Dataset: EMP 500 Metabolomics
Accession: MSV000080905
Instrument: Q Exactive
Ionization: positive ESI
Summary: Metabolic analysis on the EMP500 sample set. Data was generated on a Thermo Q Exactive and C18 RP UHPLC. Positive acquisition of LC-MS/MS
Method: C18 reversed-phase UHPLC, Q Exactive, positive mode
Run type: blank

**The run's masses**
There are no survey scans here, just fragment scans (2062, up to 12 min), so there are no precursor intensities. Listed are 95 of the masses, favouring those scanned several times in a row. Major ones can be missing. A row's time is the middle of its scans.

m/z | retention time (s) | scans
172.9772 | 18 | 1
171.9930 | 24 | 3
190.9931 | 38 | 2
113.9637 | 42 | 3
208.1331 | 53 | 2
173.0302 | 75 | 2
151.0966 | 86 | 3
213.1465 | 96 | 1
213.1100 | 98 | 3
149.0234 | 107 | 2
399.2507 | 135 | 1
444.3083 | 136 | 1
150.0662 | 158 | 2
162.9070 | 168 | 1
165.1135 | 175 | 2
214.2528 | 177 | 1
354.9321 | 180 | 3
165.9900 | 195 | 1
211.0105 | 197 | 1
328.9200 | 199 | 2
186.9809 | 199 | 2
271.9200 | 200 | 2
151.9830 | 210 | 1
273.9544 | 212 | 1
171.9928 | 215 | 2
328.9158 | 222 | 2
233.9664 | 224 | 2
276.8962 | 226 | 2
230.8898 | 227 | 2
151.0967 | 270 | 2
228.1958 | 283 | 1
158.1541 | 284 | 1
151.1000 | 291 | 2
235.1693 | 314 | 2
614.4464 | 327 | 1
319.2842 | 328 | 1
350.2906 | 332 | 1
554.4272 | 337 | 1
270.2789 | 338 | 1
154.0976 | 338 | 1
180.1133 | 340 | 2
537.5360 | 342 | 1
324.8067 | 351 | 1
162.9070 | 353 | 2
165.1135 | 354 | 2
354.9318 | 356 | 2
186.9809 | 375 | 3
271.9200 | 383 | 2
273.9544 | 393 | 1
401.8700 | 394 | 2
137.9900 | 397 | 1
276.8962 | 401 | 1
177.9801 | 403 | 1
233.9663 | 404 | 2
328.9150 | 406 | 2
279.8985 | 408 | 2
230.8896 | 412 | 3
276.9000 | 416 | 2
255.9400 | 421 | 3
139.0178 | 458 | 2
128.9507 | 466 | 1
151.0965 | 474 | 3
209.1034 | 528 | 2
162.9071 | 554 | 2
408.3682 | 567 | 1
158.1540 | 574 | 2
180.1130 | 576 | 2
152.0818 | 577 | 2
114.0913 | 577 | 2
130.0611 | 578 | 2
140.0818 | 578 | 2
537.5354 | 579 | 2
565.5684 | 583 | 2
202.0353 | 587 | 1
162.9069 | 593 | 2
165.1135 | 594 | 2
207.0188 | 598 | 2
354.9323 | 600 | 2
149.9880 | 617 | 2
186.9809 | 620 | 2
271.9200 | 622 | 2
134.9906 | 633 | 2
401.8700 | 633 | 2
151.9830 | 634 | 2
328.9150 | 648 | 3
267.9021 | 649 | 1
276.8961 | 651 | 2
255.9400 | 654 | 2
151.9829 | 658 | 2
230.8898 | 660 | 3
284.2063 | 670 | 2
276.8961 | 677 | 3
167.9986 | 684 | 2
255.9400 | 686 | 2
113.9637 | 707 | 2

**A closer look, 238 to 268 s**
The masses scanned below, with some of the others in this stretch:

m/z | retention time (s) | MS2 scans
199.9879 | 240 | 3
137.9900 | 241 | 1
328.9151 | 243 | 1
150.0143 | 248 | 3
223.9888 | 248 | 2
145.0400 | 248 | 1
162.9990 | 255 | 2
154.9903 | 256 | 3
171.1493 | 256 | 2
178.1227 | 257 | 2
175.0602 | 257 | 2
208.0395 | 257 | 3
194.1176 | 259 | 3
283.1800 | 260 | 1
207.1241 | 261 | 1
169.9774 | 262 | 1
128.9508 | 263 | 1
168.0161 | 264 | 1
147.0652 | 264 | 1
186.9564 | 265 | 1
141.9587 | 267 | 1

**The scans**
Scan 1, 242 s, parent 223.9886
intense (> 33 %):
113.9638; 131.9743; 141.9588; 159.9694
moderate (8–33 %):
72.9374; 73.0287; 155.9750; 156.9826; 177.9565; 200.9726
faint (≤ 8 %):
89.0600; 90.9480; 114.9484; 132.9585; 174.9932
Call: Likely inorganic or metal-containing ion. Estimated probability 0.80.

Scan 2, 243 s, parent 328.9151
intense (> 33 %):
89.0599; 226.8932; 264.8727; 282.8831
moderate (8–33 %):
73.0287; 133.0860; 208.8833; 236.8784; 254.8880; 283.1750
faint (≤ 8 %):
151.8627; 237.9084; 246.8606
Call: Likely inorganic or metal-containing ion. Estimated probability 0.80.

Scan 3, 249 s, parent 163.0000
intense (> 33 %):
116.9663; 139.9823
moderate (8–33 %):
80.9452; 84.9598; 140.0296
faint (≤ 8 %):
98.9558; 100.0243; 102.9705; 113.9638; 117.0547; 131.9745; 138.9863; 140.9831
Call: Likely inorganic or metal-containing ion. Estimated probability 0.80.

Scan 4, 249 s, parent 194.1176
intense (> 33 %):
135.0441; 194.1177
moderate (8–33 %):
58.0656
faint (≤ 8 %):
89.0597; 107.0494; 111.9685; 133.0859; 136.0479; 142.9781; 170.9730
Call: [M]+ of C11H16NO2; best candidate, uncertain: (4-carboxyphenyl)methyl-trimethylazanium, C[N+](C)(C)Cc1ccc(C(=O)O)cc1. Estimated probability 0.58.
Peak formulas, by exact mass:
  58.0656 C3H8N+
  107.0494 C7H7O+ loss of C4H9NO
  135.0441 C8H7O2+ loss of C3H9N
  194.1177 precursor
Possible structures for C11H16NO2 [M]+ (probability):
  (4-carboxyphenyl)methyl-trimethylazanium, C[N+](C)(C)Cc1ccc(C(=O)O)cc1 (0.58)
  (3-carboxyphenyl)methyl-trimethylazanium, C[N+](C)(C)Cc1cccc(C(=O)O)c1 (0.06)
  not listed (0.36)

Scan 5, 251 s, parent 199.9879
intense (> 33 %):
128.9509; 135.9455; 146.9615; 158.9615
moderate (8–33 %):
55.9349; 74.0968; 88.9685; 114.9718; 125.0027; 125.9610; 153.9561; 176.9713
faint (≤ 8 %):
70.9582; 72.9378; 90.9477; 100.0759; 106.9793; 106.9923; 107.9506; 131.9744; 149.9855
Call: Likely inorganic or metal-containing ion. Estimated probability 0.80.

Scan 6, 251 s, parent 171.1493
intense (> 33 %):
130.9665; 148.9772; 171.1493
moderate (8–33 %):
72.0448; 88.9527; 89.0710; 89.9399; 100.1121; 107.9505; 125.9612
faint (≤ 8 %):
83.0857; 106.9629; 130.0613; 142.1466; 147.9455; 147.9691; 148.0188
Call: Ion formula probably C9H19N2O+. Much of the strong signal is not assigned to this ion.

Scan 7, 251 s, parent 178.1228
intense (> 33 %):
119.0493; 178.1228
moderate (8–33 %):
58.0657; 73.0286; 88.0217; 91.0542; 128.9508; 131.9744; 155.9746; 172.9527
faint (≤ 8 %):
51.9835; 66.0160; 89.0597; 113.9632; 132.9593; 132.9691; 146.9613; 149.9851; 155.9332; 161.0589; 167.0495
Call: Tentatively trimethyl(phenacyl)azanium, C[N+](C)(C)CC(=O)c1ccccc1 or a related isomer (C11H16NO, [M]+).

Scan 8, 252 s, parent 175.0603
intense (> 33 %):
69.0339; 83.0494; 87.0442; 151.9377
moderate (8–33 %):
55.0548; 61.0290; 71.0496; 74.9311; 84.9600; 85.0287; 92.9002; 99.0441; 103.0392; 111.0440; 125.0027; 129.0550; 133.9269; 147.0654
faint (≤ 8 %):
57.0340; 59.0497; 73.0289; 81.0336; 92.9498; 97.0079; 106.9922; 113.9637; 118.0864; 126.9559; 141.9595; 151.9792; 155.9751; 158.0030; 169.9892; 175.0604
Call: The ion is C7H11O5+. Estimated probability 0.99.
Peak formulas, by exact mass:
  55.0548 C4H7+
  57.0340 C3H5O+
  61.0290 C2H5O2+
  69.0339 C4H5O+
  71.0496 C4H7O+
  81.0336 C5H5O+ loss of C2H6O4
  83.0494 C5H7O+ loss of C2H4O4
  85.0287 C4H5O2+ loss of C3H6O3
  87.0442 C4H7O2+ loss of C3H4O3
  99.0441 C5H7O2+ loss of C2H4O3
  103.0392 C4H7O3+ loss of C3H4O2
  111.0440 C6H7O2+ loss of CH2O2 + H2O
  129.0550 C6H9O3+ loss of CH2O2
  147.0654 C6H11O4+ loss of CO
  175.0604 precursor
Possible structures (probability):
  O=COC1COC2C(O)COC12 as [M+H]+ (0.15)
  O=COC(CO)C1OCC(O)C1O as [M+H-H2O]+ (0.06)
  [2-(3,4-dihydroxyoxolan-2-yl)-2-hydroxyethyl] formate, O=COCC(O)C1OCC(O)C1O as [M+H-H2O]+ (0.03)
  not listed (0.76)

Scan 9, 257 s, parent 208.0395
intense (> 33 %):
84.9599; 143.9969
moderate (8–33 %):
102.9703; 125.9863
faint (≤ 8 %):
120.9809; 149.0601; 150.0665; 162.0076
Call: Probably not a sample metabolite as such: calcium adduct ion, CaC7H10N3O2+. Estimated probability 0.80.

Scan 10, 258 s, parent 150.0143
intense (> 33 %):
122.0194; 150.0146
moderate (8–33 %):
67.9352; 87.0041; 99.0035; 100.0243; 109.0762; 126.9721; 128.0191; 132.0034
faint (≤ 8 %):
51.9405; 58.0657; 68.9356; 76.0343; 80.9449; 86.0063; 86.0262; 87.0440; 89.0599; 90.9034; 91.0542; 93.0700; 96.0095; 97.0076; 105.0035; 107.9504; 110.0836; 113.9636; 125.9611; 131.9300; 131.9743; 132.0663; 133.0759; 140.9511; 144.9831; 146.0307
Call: Neutral losses: H2O to 132.0034, CO to 122.0194. No confident formula. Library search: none.

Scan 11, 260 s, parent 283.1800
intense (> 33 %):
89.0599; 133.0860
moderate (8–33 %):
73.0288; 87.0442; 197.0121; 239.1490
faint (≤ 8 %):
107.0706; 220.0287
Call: Low-mass fragments fit 133.0860 C6H13O3+, 107.0706 C4H11O3+, 89.0599 C4H9O2+, 73.0288 C3H5O2+. No confident formula. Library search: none.

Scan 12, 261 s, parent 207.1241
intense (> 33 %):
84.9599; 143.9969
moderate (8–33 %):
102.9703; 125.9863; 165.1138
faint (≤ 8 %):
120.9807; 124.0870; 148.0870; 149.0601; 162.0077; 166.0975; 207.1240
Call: Ion formula probably C10H15N4O+. The call may need more than this one scan. Much of the strong signal is not assigned to this ion.

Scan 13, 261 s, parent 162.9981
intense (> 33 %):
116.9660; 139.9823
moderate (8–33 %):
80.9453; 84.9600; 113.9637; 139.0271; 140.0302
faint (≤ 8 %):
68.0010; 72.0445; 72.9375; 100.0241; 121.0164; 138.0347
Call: Likely inorganic or metal-containing ion. Estimated probability 0.80.

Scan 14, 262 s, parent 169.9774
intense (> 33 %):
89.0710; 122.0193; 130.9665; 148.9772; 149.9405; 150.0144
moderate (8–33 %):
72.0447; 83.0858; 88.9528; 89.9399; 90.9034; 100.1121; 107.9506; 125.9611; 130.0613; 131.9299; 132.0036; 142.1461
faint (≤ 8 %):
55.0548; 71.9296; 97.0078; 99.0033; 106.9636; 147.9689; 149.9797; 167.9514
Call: Likely inorganic or metal-containing ion. Estimated probability 0.80.

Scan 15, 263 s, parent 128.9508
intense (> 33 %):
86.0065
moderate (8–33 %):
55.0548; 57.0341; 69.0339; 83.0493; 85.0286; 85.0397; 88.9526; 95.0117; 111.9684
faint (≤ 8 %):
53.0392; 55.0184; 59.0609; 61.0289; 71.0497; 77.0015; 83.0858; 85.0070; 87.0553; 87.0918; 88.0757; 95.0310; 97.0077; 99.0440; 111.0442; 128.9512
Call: Ion formula probably C2H3Cl2O2+. The call may need more than this one scan. Much of the strong signal is not assigned to this ion.

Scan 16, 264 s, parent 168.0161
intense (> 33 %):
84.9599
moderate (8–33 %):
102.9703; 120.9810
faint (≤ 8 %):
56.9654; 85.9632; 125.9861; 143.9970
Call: Likely inorganic or metal-containing ion. Estimated probability 0.80.

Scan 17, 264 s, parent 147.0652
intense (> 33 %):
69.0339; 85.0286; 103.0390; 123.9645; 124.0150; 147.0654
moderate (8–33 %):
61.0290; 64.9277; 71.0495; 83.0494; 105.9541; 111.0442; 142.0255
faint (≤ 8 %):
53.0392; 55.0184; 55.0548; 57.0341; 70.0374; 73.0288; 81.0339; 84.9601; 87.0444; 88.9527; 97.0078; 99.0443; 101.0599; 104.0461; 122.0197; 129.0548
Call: The ion is C6H11O4+. May be an in-source fragment.

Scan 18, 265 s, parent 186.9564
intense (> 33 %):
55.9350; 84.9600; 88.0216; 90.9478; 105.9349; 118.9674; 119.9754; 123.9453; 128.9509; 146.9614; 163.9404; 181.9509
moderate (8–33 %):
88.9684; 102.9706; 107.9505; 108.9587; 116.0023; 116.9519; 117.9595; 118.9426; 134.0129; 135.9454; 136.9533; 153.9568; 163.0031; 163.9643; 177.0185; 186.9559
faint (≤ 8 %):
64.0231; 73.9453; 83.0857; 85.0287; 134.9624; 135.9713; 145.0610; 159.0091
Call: Likely inorganic or metal-containing ion. Estimated probability 0.80.

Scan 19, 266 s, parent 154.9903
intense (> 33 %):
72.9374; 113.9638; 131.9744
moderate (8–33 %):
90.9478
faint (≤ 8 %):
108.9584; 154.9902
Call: Likely inorganic or metal-containing ion. Estimated probability 0.80.

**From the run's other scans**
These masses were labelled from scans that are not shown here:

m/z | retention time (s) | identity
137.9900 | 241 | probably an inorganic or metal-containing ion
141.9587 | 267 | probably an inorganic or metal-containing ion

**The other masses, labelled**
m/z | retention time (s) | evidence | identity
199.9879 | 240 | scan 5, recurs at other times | probably an inorganic or metal-containing ion (perhaps background, or a peak's tail)
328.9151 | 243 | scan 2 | probably an inorganic or metal-containing ion
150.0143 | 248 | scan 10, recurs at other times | unknown (perhaps background, or a peak's tail)
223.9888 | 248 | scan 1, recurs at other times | probably an inorganic or metal-containing ion (perhaps background, or a peak's tail)
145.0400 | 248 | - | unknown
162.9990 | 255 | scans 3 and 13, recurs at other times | probably an inorganic or metal-containing ion (perhaps background, or a peak's tail)
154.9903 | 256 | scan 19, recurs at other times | probably an inorganic or metal-containing ion (perhaps background, or a peak's tail)
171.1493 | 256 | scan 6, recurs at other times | tentatively C9H19N2O+ (the spectrum may be mixed) (perhaps background, or a peak's tail)
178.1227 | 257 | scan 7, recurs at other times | tentatively trimethyl(phenacyl)azanium or an isomer, C11H16NO [M]+ (perhaps background, or a peak's tail)
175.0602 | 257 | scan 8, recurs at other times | C7H11O5+ (perhaps background, or a peak's tail)
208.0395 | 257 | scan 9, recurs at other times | probably a calcium adduct ion (perhaps background, or a peak's tail)
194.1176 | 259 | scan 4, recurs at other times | tentatively (4-carboxyphenyl)methyl-trimethylazanium, C11H16NO2 [M]+, usually a lab contaminant (perhaps background, or a peak's tail)
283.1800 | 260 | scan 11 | unknown
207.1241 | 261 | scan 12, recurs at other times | tentatively C10H15N4O+ (the spectrum may be mixed) (perhaps background, or a peak's tail)
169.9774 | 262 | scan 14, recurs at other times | probably an inorganic or metal-containing ion (perhaps background, or a peak's tail)
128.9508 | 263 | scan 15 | tentatively C2H3Cl2O2+ (the spectrum may be mixed)
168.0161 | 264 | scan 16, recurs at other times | probably an inorganic or metal-containing ion (perhaps background, or a peak's tail)
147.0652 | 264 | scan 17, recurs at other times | probably C6H11O4+ (perhaps background, or a peak's tail)
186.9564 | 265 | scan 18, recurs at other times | probably an inorganic or metal-containing ion (perhaps background, or a peak's tail)